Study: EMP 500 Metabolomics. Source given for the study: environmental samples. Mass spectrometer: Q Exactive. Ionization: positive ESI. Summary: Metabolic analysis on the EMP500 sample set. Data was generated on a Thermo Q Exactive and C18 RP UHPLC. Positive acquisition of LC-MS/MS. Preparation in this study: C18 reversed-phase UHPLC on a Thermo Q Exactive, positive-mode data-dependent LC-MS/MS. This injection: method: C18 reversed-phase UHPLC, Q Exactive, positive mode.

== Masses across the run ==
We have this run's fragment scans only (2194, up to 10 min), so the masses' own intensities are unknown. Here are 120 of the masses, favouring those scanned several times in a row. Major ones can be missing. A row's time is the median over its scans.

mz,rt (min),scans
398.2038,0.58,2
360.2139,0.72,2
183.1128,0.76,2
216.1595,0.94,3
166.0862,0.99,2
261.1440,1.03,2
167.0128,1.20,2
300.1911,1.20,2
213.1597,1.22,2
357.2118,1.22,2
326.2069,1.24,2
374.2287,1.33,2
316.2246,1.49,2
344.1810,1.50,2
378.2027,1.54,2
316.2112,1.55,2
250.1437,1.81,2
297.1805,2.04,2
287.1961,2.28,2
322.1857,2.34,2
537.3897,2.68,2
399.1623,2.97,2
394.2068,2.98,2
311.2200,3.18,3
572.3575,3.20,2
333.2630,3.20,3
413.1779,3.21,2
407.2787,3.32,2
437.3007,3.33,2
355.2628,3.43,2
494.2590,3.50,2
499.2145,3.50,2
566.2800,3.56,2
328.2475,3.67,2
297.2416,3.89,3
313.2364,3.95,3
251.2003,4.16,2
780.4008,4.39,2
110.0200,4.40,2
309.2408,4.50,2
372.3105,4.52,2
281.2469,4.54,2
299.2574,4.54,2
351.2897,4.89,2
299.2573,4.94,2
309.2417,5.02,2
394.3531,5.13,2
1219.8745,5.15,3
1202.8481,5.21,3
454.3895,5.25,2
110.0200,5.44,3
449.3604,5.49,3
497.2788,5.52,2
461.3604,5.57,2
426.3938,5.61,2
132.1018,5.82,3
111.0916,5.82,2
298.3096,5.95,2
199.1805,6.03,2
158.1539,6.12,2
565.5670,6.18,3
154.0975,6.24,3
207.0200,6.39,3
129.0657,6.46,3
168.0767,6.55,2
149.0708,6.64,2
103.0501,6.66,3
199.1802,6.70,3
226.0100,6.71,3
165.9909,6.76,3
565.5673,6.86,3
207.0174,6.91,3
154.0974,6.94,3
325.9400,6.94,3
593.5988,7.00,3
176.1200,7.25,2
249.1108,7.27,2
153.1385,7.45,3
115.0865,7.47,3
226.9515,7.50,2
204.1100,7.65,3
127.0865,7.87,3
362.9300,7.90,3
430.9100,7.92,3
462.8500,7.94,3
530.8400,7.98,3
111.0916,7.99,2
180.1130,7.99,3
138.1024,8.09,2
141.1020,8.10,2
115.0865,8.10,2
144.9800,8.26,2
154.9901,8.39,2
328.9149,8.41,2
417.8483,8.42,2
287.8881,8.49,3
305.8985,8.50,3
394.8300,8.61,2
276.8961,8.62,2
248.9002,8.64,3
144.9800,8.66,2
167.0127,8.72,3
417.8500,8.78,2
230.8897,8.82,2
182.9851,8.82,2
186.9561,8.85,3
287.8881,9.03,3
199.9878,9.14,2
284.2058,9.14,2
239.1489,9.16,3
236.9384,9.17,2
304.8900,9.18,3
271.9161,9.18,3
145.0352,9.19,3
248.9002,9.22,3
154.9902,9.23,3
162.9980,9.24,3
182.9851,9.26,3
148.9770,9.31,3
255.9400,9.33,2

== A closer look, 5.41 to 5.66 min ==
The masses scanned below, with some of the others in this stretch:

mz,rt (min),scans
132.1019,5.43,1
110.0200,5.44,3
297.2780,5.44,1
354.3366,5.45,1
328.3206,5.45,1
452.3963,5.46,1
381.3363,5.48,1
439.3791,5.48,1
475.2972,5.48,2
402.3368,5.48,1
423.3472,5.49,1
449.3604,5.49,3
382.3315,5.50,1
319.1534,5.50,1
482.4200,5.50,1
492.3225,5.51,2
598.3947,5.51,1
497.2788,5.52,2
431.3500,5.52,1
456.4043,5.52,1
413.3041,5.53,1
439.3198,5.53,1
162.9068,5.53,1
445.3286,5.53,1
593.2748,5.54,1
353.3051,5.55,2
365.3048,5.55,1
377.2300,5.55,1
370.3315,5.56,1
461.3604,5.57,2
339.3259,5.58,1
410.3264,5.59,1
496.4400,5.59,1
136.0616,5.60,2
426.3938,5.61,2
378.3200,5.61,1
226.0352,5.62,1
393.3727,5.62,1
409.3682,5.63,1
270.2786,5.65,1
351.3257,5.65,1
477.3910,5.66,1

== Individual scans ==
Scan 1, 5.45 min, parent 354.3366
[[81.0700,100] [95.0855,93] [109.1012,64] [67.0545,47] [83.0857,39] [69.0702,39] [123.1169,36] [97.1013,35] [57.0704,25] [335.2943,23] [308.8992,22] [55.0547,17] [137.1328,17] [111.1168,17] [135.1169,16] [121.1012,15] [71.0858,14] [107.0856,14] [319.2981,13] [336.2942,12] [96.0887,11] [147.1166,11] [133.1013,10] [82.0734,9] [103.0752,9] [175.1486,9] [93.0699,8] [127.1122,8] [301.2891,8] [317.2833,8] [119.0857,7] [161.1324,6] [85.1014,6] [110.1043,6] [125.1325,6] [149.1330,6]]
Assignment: Composition C22H44NO2+; not identified further.
Annotated peaks:
319.2981: C22H39O+ loss of H2O + NH3
301.2891: C22H37+ loss of 2 H2O + NH3
175.1486: C13H19+
161.1324: C12H17+
149.1330: C11H17+
147.1166: C11H15+
137.1328: C10H17+
135.1169: C10H15+
133.1013: C10H13+
127.1122: C8H15O+
125.1325: C9H17+
123.1169: C9H15+
121.1012: C9H13+
119.0857: C9H11+
111.1168: C8H15+
109.1012: C8H13+
107.0856: C8H11+
103.0752: C5H11O2+
97.1013: C7H13+
95.0855: C7H11+
93.0699: C7H9+
85.1014: C6H13+
83.0857: C6H11+
81.0700: C6H9+
71.0858: C5H11+
69.0702: C5H9+
67.0545: C5H7+
57.0704: C4H9+
55.0547: C4H7+

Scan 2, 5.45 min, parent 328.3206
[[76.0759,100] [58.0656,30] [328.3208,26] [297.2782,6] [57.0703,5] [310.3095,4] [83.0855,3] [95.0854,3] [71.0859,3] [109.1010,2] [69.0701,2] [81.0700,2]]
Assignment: Level 3: related to the [M+H]+ ion of Thr-C17:0, CCCCCCCCCCCCCCCCC(=O)NC(C(=O)O)C(C)O, with -CO2 (-43.9898 Da). That gives C20H41NO2 ([M+H]+). Reads as a carboxyl group missing. Treat the relationship as a lead only.
Annotated peaks:
328.3208: precursor
310.3095: C20H40NO+ loss of H2O
109.1010: C8H13+
95.0854: C7H11+
83.0855: C6H11+
81.0700: C6H9+
76.0759: C3H10NO+
58.0656: C3H8N+

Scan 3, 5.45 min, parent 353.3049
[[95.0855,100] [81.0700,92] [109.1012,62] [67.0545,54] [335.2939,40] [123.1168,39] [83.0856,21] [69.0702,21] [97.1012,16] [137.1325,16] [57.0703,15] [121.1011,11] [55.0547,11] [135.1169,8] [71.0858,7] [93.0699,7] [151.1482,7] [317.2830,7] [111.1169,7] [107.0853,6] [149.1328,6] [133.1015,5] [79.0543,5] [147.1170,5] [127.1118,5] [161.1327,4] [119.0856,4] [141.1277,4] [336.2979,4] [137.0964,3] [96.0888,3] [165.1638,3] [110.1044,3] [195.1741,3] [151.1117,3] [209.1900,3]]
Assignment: Composition C22H41O3+; not identified further.
Annotated peaks:
335.2939: C22H39O2+ loss of H2O
317.2830: C22H37O+ loss of 2 H2O
161.1327: C12H17+
151.1482: C11H19+
149.1328: C11H17+
147.1170: C11H15+
141.1277: C9H17O+
137.1325: C10H17+
135.1169: C10H15+
133.1015: C10H13+
127.1118: C8H15O+
123.1168: C9H15+
121.1011: C9H13+
119.0856: C9H11+
111.1169: C8H15+
109.1012: C8H13+
107.0853: C8H11+
97.1012: C7H13+
95.0855: C7H11+
93.0699: C7H9+
83.0856: C6H11+
81.0700: C6H9+
79.0543: C6H7+
71.0858: C5H11+
69.0702: C5H9+
67.0545: C5H7+
57.0703: C4H9+
55.0547: C4H7+

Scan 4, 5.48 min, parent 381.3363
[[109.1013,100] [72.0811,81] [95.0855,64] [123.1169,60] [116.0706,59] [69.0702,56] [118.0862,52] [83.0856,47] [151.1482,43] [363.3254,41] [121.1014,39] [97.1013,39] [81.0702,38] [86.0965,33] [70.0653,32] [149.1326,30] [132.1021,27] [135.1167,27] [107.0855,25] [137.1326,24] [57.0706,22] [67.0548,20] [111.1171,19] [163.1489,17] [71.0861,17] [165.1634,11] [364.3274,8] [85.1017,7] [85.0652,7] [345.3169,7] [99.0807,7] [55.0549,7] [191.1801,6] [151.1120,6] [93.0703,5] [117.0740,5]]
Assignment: Losses from the precursor: H2O to 363.3254. Low-mass fragments fit 165.1634 C12H21+, 163.1489 C12H19+, 151.1482 C11H19+, 151.1120 C10H15O+, 149.1326 C11H17+, 137.1326 C10H17+, 135.1167 C10H15+, 132.1021 C6H14NO2+, 123.1169 C9H15+, 121.1014 C9H13+, 118.0862 C5H12NO2+, 116.0706 C5H10NO2+, 111.1171 C8H15+, 109.1013 C8H13+, 107.0855 C8H11+, 99.0807 C6H11O+, 97.1013 C7H13+, 95.0855 C7H11+, 93.0703 C7H9+, 86.0965 C5H12N+, 85.1017 C6H13+, 85.0652 C5H9O+, 83.0856 C6H11+, 81.0702 C6H9+, 72.0811 C4H10N+, 71.0861 C5H11+, 70.0653 C4H8N+, 69.0702 C5H9+, 67.0548 C5H7+, 57.0706 C4H9+, 55.0549 C4H7+. Often a marker: 86.0965 (leucine or isoleucine immonium), 70.0653 (proline immonium); isomers are possible. Formula: undetermined. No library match.

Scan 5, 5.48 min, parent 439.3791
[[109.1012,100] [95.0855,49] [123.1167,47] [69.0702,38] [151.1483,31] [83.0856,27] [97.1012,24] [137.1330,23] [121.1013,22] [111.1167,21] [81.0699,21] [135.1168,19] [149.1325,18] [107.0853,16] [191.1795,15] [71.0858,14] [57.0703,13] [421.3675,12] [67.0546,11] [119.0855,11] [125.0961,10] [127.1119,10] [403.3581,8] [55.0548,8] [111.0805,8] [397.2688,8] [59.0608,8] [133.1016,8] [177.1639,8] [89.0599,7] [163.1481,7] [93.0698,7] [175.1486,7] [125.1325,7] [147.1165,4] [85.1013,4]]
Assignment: Likely formula C27H50O4 ([M+H]+, ion C27H51O4+).
Annotated peaks:
421.3675: C27H49O3+ loss of H2O
403.3581: C27H47O2+ loss of 2 H2O
191.1795: C14H23+
177.1639: C13H21+
175.1486: C13H19+
163.1481: C12H19+
151.1483: C11H19+
149.1325: C11H17+
147.1165: C11H15+
137.1330: C10H17+
135.1168: C10H15+
133.1016: C10H13+
127.1119: C8H15O+
125.1325: C9H17+
125.0961: C8H13O+
123.1167: C9H15+
121.1013: C9H13+
119.0855: C9H11+
111.1167: C8H15+
111.0805: C7H11O+
109.1012: C8H13+
107.0853: C8H11+
97.1012: C7H13+
95.0855: C7H11+
93.0698: C7H9+
85.1013: C6H13+
83.0856: C6H11+
81.0699: C6H9+
71.0858: C5H11+
69.0702: C5H9+
67.0546: C5H7+
57.0703: C4H9+
55.0548: C4H7+

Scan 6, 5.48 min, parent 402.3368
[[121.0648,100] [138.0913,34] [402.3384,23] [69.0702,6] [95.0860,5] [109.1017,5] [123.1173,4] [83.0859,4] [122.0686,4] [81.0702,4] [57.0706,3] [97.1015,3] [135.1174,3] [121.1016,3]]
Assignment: Likely formula C26H43NO2 ([M+H]+, ion C26H44NO2+). Class: Phenols.
Annotated peaks:
402.3384: precursor
138.0913: C8H12NO+
123.1173: C9H15+
121.0648: C8H9O+
109.1017: C8H13+
95.0860: C7H11+
83.0859: C6H11+
69.0702: C5H9+

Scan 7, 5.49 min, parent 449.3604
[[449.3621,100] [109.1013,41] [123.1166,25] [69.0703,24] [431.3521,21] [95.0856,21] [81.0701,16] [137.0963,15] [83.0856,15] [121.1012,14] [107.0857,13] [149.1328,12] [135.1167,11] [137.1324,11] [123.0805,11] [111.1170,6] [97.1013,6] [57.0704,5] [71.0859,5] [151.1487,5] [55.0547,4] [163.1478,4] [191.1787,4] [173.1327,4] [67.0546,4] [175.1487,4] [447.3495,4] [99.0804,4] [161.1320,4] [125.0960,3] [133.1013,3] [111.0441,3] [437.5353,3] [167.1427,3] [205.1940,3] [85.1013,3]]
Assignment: Likely formula C28H48O4 ([M+H]+, ion C28H49O4+). A better scan would help confirm this.
Annotated peaks:
449.3621: precursor
431.3521: C28H47O3+ loss of H2O
205.1940: C15H25+
191.1787: C14H23+
175.1487: C13H19+
173.1327: C13H17+
167.1427: C11H19O+
163.1478: C12H19+
161.1320: C12H17+
151.1487: C11H19+
149.1328: C11H17+
137.1324: C10H17+
137.0963: C9H13O+
135.1167: C10H15+
133.1013: C10H13+
125.0960: C8H13O+
123.1166: C9H15+
123.0805: C8H11O+
121.1012: C9H13+
111.1170: C8H15+
111.0441: C6H7O2+
109.1013: C8H13+
107.0857: C8H11+
99.0804: C6H11O+
97.1013: C7H13+
95.0856: C7H11+
85.1013: C6H13+
83.0856: C6H11+
81.0701: C6H9+
71.0859: C5H11+
69.0703: C5H9+
67.0546: C5H7+
57.0704: C4H9+
55.0547: C4H7+
Structure candidates for C28H48O4 [M+H]+, most likely first:
CC(C)C(C)CCC(C)C1CCC2C3C(CCC12C)C1(C)CCC(O)CC1(O)C3C(=O)O (0.05)
CC(C)C(C)CCC(C)C1CCC2C(CC(=O)O)C(C3(C)CCC(O)CC3=O)CCC12C (0.04)
CC(C)C(C)CCC(C)C1CCC2C3CC(=O)OC4(O)CC(O)CCC4(C)C3CCC12C (in silico) (0.03)
something else (0.88)

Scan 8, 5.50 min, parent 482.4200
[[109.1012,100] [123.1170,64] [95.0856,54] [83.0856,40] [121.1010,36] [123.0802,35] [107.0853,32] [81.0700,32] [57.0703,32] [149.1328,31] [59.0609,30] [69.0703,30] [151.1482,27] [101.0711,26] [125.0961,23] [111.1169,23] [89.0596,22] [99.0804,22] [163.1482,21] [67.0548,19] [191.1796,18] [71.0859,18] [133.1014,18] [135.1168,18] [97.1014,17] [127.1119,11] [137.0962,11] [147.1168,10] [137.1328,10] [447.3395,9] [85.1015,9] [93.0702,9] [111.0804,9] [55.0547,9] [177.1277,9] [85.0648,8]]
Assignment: Formula candidates: C29H56NO4+, score 0.82. If C29H56NO4+: fragment formulas: 191.1796 C14H23+, 177.1277 C12H17O+, 163.1482 C12H19+, 151.1482 C11H19+, 149.1328 C11H17+, 147.1168 C11H15+, 137.1328 C10H17+, 137.0962 C9H13O+, 135.1168 C10H15+, 133.1014 C10H13+, 127.1119 C8H15O+, 125.0961 C8H13O+, 123.1170 C9H15+, 123.0802 C8H11O+, 121.1010 C9H13+, 111.1169 C8H15+, 111.0804 C7H11O+, 109.1012 C8H13+, 107.0853 C8H11+, 99.0804 C6H11O+, 97.1014 C7H13+, 95.0856 C7H11+, 93.0702 C7H9+, 85.1015 C6H13+, 85.0648 C5H9O+, 83.0856 C6H11+, 81.0700 C6H9+, 71.0859 C5H11+, 69.0703 C5H9+, 67.0548 C5H7+, 57.0703 C4H9+, 55.0547 C4H7+. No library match.

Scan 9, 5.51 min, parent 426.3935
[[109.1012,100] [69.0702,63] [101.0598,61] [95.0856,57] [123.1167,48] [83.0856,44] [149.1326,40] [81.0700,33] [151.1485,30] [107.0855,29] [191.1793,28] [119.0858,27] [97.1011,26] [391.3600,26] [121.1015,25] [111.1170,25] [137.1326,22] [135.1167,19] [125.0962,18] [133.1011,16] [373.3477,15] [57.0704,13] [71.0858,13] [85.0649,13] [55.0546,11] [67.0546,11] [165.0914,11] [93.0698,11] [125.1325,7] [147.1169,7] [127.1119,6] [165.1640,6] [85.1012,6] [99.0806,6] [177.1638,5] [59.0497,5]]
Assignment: Likely formula C26H48O3 ([M+NH4]+, ion C26H52NO3+).
Annotated peaks:
373.3477: C26H45O+ loss of 2 H2O + NH3
191.1793: C14H23+
177.1638: C13H21+
165.1640: C12H21+
165.0914: C10H13O2+
151.1485: C11H19+
149.1326: C11H17+
147.1169: C11H15+
137.1326: C10H17+
135.1167: C10H15+
133.1011: C10H13+
127.1119: C8H15O+
125.1325: C9H17+
125.0962: C8H13O+
123.1167: C9H15+
121.1015: C9H13+
119.0858: C9H11+
111.1170: C8H15+
109.1012: C8H13+
107.0855: C8H11+
101.0598: C5H9O2+
99.0806: C6H11O+
97.1011: C7H13+
95.0856: C7H11+
93.0698: C7H9+
85.1012: C6H13+
85.0649: C5H9O+
83.0856: C6H11+
81.0700: C6H9+
71.0858: C5H11+
69.0702: C5H9+
67.0546: C5H7+
59.0497: C3H7O+
57.0704: C4H9+
55.0546: C4H7+

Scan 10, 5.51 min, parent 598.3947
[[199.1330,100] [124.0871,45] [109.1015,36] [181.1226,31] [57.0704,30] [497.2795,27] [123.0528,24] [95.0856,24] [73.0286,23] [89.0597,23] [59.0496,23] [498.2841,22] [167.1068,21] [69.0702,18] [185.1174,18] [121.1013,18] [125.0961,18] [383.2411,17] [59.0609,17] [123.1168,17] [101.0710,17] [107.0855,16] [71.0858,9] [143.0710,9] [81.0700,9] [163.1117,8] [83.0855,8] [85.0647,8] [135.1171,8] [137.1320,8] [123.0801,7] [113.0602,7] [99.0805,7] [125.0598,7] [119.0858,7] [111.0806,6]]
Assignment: Best ion formula, uncertain: C32H56NO9+. Class: Macrolides and analogues.
Annotated peaks:
498.2841: C26H42O9+•
383.2411: C21H35O6+
199.1330: C11H19O3+
185.1174: C10H17O3+
181.1226: C11H17O2+
167.1068: C10H15O2+
163.1117: C11H15O+
143.0710: C7H11O3+
137.1320: C10H17+
135.1171: C10H15+
125.0961: C8H13O+
125.0598: C7H9O2+
123.1168: C9H15+
123.0801: C8H11O+
121.1013: C9H13+
119.0858: C9H11+
113.0602: C6H9O2+
111.0806: C7H11O+
109.1015: C8H13+
107.0855: C8H11+
99.0805: C6H11O+
95.0856: C7H11+
85.0647: C5H9O+
83.0855: C6H11+
81.0700: C6H9+
73.0286: C3H5O2+
71.0858: C5H11+
69.0702: C5H9+
59.0496: C3H7O+
57.0704: C4H9+

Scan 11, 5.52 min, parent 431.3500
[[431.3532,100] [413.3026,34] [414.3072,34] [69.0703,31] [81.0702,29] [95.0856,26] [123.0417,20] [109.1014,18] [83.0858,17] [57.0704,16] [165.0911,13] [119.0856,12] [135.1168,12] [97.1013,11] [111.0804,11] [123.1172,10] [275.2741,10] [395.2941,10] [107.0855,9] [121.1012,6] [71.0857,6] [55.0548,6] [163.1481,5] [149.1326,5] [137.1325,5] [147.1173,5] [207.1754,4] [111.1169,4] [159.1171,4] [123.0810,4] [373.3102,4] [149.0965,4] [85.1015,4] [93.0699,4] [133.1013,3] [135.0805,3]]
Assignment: Composition C28H47O3+; not identified further. A better scan would help confirm this.
Annotated peaks:
431.3532: precursor
373.3102: C25H41O2+ loss of C3H6O
275.2741: C20H35+
207.1754: C14H23O+
165.0911: C10H13O2+
163.1481: C12H19+
159.1171: C12H15+
149.1326: C11H17+
149.0965: C10H13O+
147.1173: C11H15+
137.1325: C10H17+
135.1168: C10H15+
135.0805: C9H11O+
133.1013: C10H13+
123.1172: C9H15+
123.0810: C8H11O+
121.1012: C9H13+
119.0856: C9H11+
111.1169: C8H15+
111.0804: C7H11O+
109.1014: C8H13+
107.0855: C8H11+
97.1013: C7H13+
95.0856: C7H11+
93.0699: C7H9+
85.1015: C6H13+
83.0858: C6H11+
81.0702: C6H9+
71.0857: C5H11+
69.0703: C5H9+
57.0704: C4H9+
55.0548: C4H7+

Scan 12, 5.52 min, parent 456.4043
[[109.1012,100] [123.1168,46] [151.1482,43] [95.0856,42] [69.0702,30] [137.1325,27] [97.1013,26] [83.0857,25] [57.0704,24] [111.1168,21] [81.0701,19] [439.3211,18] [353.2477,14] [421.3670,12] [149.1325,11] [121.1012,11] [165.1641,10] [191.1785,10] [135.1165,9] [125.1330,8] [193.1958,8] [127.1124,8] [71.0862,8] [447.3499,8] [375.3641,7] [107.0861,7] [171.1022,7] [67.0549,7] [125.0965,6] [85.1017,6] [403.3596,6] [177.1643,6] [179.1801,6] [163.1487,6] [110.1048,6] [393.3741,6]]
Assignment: Elutes with scan 5, and the two masses fit one molecule, C27H50O4, as [M+H]+ there and [M+NH4]+ here. The ion is then C27H54NO4+.
Annotated peaks:
421.3670: C27H49O3+ loss of H2O + NH3
403.3596: C27H47O2+ loss of 2 H2O + NH3
393.3741: C26H49O2+ loss of CH5NO2
375.3641: C26H47O+
193.1958: C14H25+
191.1785: C14H23+
179.1801: C13H23+
177.1643: C13H21+
171.1022: C9H15O3+
165.1641: C12H21+
163.1487: C12H19+
151.1482: C11H19+
149.1325: C11H17+
137.1325: C10H17+
135.1165: C10H15+
127.1124: C8H15O+
125.1330: C9H17+
125.0965: C8H13O+
123.1168: C9H15+
121.1012: C9H13+
111.1168: C8H15+
109.1012: C8H13+
107.0861: C8H11+
97.1013: C7H13+
95.0856: C7H11+
85.1017: C6H13+
83.0857: C6H11+
81.0701: C6H9+
71.0862: C5H11+
69.0702: C5H9+
67.0549: C5H7+
57.0704: C4H9+

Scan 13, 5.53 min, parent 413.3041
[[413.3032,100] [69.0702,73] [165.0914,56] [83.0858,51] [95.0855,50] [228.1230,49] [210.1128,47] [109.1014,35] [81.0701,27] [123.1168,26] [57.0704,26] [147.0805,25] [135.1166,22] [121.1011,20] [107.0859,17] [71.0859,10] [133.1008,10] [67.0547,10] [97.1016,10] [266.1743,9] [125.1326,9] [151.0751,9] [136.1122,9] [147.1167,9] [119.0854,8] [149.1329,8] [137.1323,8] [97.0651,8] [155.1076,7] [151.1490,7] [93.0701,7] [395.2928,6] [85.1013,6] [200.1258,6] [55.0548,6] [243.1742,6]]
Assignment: Composition C27H41O3+; not identified further.
Annotated peaks:
413.3032: precursor
395.2928: C27H39O2+ loss of H2O
243.1742: C17H23O+
165.0914: C10H13O2+
155.1076: C9H15O2+
151.1490: C11H19+
151.0751: C9H11O2+
149.1329: C11H17+
147.1167: C11H15+
147.0805: C10H11O+
137.1323: C10H17+
135.1166: C10H15+
133.1008: C10H13+
125.1326: C9H17+
123.1168: C9H15+
121.1011: C9H13+
119.0854: C9H11+
109.1014: C8H13+
107.0859: C8H11+
97.1016: C7H13+
97.0651: C6H9O+
95.0855: C7H11+
93.0701: C7H9+
85.1013: C6H13+
83.0858: C6H11+
81.0701: C6H9+
71.0859: C5H11+
69.0702: C5H9+
67.0547: C5H7+
57.0704: C4H9+
55.0548: C4H7+

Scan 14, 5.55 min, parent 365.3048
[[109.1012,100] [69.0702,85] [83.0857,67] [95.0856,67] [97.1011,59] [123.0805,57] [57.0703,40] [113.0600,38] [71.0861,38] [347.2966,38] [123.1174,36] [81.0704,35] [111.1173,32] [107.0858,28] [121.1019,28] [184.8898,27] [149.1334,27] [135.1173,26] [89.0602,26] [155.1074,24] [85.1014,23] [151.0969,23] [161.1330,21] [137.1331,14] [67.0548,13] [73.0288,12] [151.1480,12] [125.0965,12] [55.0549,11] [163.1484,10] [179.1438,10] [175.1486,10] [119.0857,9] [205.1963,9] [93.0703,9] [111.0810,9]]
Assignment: Composition C23H41O3+; not identified further.
Annotated peaks:
347.2966: C23H39O2+ loss of H2O
205.1963: C15H25+
179.1438: C12H19O+
175.1486: C13H19+
163.1484: C12H19+
161.1330: C12H17+
155.1074: C9H15O2+
151.1480: C11H19+
149.1334: C11H17+
137.1331: C10H17+
135.1173: C10H15+
125.0965: C8H13O+
123.1174: C9H15+
123.0805: C8H11O+
121.1019: C9H13+
119.0857: C9H11+
113.0600: C6H9O2+
111.1173: C8H15+
111.0810: C7H11O+
109.1012: C8H13+
107.0858: C8H11+
97.1011: C7H13+
95.0856: C7H11+
93.0703: C7H9+
85.1014: C6H13+
83.0857: C6H11+
81.0704: C6H9+
73.0288: C3H5O2+
71.0861: C5H11+
69.0702: C5H9+
67.0548: C5H7+
57.0703: C4H9+
55.0549: C4H7+

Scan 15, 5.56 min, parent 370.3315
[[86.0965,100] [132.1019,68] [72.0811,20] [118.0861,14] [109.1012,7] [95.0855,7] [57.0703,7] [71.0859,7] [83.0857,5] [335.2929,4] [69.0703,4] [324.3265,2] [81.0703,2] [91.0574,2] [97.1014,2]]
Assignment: Likely formula C22H43NO3 ([M+H]+, ion C22H44NO3+). Class: Carboxylic acids and derivatives.
Annotated peaks:
335.2929: C22H39O2+ loss of H2O + NH3
132.1019: C6H14NO2+
118.0861: C5H12NO2+
109.1012: C8H13+
95.0855: C7H11+
86.0965: C5H12N+
83.0857: C6H11+
72.0811: C4H10N+
71.0859: C5H11+
69.0703: C5H9+
57.0703: C4H9+

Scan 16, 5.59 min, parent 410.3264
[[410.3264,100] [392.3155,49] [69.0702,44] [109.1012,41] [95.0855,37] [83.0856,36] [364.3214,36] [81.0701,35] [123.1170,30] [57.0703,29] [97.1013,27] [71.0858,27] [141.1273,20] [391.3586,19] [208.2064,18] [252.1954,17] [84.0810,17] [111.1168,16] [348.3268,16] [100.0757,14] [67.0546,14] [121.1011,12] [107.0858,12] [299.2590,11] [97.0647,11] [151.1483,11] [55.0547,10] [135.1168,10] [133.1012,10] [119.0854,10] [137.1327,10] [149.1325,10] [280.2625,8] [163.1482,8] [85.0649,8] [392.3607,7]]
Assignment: Composition C24H44NO4+; not identified further.
Annotated peaks:
410.3264: precursor
392.3155: C24H42NO3+ loss of H2O
364.3214: C23H42NO2+ loss of CH2O2
348.3268: C23H42NO+ loss of CH2O3
299.2590: C18H35O3+
280.2625: C18H34NO+
252.1954: C15H26NO2+
208.2064: C14H26N+
163.1482: C12H19+
151.1483: C11H19+
149.1325: C11H17+
141.1273: C9H17O+
137.1327: C10H17+
135.1168: C10H15+
133.1012: C10H13+
123.1170: C9H15+
121.1011: C9H13+
119.0854: C9H11+
111.1168: C8H15+
109.1012: C8H13+
107.0858: C8H11+
100.0757: C5H10NO+
97.1013: C7H13+
97.0647: C6H9O+
95.0855: C7H11+
85.0649: C5H9O+
84.0810: C5H10N+
83.0856: C6H11+
81.0701: C6H9+
71.0858: C5H11+
69.0702: C5H9+
67.0546: C5H7+
57.0703: C4H9+
55.0547: C4H7+

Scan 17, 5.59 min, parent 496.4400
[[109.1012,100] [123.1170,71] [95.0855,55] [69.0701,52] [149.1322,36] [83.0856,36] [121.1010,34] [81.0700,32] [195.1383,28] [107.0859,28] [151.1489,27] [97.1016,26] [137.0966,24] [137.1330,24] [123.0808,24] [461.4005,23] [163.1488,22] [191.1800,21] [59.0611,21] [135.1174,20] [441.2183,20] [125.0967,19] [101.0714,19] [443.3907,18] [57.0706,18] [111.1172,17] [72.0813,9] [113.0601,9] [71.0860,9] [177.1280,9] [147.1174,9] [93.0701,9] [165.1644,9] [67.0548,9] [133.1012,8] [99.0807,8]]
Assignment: Low-mass fragments fit 165.1644 C12H21+, 163.1488 C12H19+, 151.1489 C11H19+, 149.1322 C11H17+, 147.1174 C11H15+, 137.1330 C10H17+, 137.0966 C9H13O+, 135.1174 C10H15+, 133.1012 C10H13+, 125.0967 C8H13O+, 123.1170 C9H15+, 123.0808 C8H11O+, 121.1010 C9H13+, 113.0601 C6H9O2+, 111.1172 C8H15+, 109.1012 C8H13+, 107.0859 C8H11+, 101.0714 C4H9N2O+, 99.0807 C6H11O+, 97.1016 C7H13+, 95.0855 C7H11+, 93.0701 C7H9+, 83.0856 C6H11+, 81.0700 C6H9+, 72.0813 C4H10N+, 71.0860 C5H11+, 69.0701 C5H9+, 67.0548 C5H7+, 59.0611 C2H7N2+, 57.0706 C4H9+. Formula: undetermined. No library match.

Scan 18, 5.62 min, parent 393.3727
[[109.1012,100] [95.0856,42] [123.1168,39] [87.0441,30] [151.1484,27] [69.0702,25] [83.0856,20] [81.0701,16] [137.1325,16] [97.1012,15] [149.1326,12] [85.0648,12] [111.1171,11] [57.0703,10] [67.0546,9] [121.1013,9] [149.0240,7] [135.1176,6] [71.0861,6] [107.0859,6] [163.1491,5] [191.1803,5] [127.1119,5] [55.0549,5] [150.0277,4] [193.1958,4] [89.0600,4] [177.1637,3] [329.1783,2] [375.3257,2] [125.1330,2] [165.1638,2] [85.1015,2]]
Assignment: Composition C26H49O2+; not identified further.
Annotated peaks:
193.1958: C14H25+
191.1803: C14H23+
163.1491: C12H19+
151.1484: C11H19+
149.1326: C11H17+
137.1325: C10H17+
135.1176: C10H15+
127.1119: C8H15O+
123.1168: C9H15+
121.1013: C9H13+
111.1171: C8H15+
109.1012: C8H13+
107.0859: C8H11+
97.1012: C7H13+
95.0856: C7H11+
87.0441: C4H7O2+
85.0648: C5H9O+
83.0856: C6H11+
81.0701: C6H9+
71.0861: C5H11+
69.0702: C5H9+
67.0546: C5H7+
57.0703: C4H9+
55.0549: C4H7+

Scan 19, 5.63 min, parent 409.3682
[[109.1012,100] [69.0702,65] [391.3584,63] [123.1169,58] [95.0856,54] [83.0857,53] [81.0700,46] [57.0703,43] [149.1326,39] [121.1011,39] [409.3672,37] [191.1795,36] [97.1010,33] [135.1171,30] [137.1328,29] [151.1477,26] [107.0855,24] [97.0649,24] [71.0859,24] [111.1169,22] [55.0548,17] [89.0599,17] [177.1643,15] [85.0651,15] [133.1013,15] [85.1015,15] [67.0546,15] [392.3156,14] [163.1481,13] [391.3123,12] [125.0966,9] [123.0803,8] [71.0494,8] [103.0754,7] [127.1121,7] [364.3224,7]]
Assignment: Comes out with scan 9, and the two masses fit one molecule, C26H48O3, as [M+NH4]+ there and [M+H]+ here. That would make the ion C26H49O3+.
Annotated peaks:
409.3672: precursor
391.3584: C26H47O2+ loss of H2O
191.1795: C14H23+
177.1643: C13H21+
163.1481: C12H19+
151.1477: C11H19+
149.1326: C11H17+
137.1328: C10H17+
135.1171: C10H15+
127.1121: C8H15O+
125.0966: C8H13O+
123.1169: C9H15+
123.0803: C8H11O+
121.1011: C9H13+
111.1169: C8H15+
109.1012: C8H13+
107.0855: C8H11+
97.1010: C7H13+
97.0649: C6H9O+
95.0856: C7H11+
85.1015: C6H13+
85.0651: C5H9O+
83.0857: C6H11+
81.0700: C6H9+
71.0859: C5H11+
71.0494: C4H7O+
69.0702: C5H9+
67.0546: C5H7+
57.0703: C4H9+
55.0548: C4H7+

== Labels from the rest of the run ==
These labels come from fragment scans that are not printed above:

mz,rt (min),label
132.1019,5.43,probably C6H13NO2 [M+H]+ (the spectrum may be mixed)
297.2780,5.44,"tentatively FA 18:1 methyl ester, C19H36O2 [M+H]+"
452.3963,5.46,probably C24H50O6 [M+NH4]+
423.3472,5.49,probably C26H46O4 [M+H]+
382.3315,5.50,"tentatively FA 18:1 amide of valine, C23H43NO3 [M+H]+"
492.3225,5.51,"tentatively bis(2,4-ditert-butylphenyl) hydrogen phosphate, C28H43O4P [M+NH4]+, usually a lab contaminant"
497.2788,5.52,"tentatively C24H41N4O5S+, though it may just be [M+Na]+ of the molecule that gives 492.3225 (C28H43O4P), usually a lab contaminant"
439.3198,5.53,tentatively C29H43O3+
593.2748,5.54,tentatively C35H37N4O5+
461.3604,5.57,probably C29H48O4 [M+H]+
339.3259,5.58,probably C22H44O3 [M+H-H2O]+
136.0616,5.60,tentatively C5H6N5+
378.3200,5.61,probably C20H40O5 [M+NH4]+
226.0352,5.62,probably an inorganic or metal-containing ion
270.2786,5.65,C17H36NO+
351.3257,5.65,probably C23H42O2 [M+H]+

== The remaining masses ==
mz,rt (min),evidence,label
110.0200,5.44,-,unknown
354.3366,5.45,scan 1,C22H44NO2+
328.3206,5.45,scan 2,probably C20H41NO2 [M+H]+
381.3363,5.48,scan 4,unknown
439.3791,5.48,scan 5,probably C27H50O4 [M+H]+
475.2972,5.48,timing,"probably [M+H]+ of the molecule that gives 492.3225 (C28H43O4P), usually a lab contaminant"
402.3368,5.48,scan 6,probably C26H43NO2 [M+H]+
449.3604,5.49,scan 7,probably C28H48O4 [M+H]+
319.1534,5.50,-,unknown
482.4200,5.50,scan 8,unknown
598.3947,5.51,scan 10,tentatively C32H56NO9+
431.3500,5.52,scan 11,probably C28H47O3+
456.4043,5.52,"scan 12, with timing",probably [M+NH4]+ of the molecule that gives 439.3791 (C27H50O4)
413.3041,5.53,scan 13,C27H41O3+
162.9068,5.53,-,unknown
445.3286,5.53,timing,probably [M+Na]+ of the molecule that gives 423.3472 (C26H46O4)
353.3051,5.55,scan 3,C22H41O3+
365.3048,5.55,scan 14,C23H41O3+
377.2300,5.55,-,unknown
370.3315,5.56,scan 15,probably C22H43NO3 [M+H]+
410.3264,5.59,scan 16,C24H44NO4+
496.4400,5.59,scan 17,unknown
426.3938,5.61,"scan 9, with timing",probably [M+NH4]+ of the molecule that gives 409.3682 (C26H48O3)
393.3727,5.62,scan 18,C26H49O2+
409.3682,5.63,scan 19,probably C26H48O3 [M+H]+
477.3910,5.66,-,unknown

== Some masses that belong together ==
- At 5.48 min, 2 masses probably come from one molecule, C27H50O4: 439.3791 [M+H]+ and 456.4043 [M+NH4]+.
- At 5.49 min, 2 masses probably come from one molecule, C26H46O4: 423.3472 [M+H]+ and 445.3286 [M+Na]+.
- At 5.51 min, 2 masses probably come from one molecule, tentatively bis(2,4-ditert-butylphenyl) hydrogen phosphate (C28H43O4P), usually a lab contaminant: 492.3225 [M+NH4]+ and 475.2972 [M+H]+.
- At 5.63 min, 2 masses probably come from one molecule, C26H48O3: 409.3682 [M+H]+ and 426.3938 [M+NH4]+.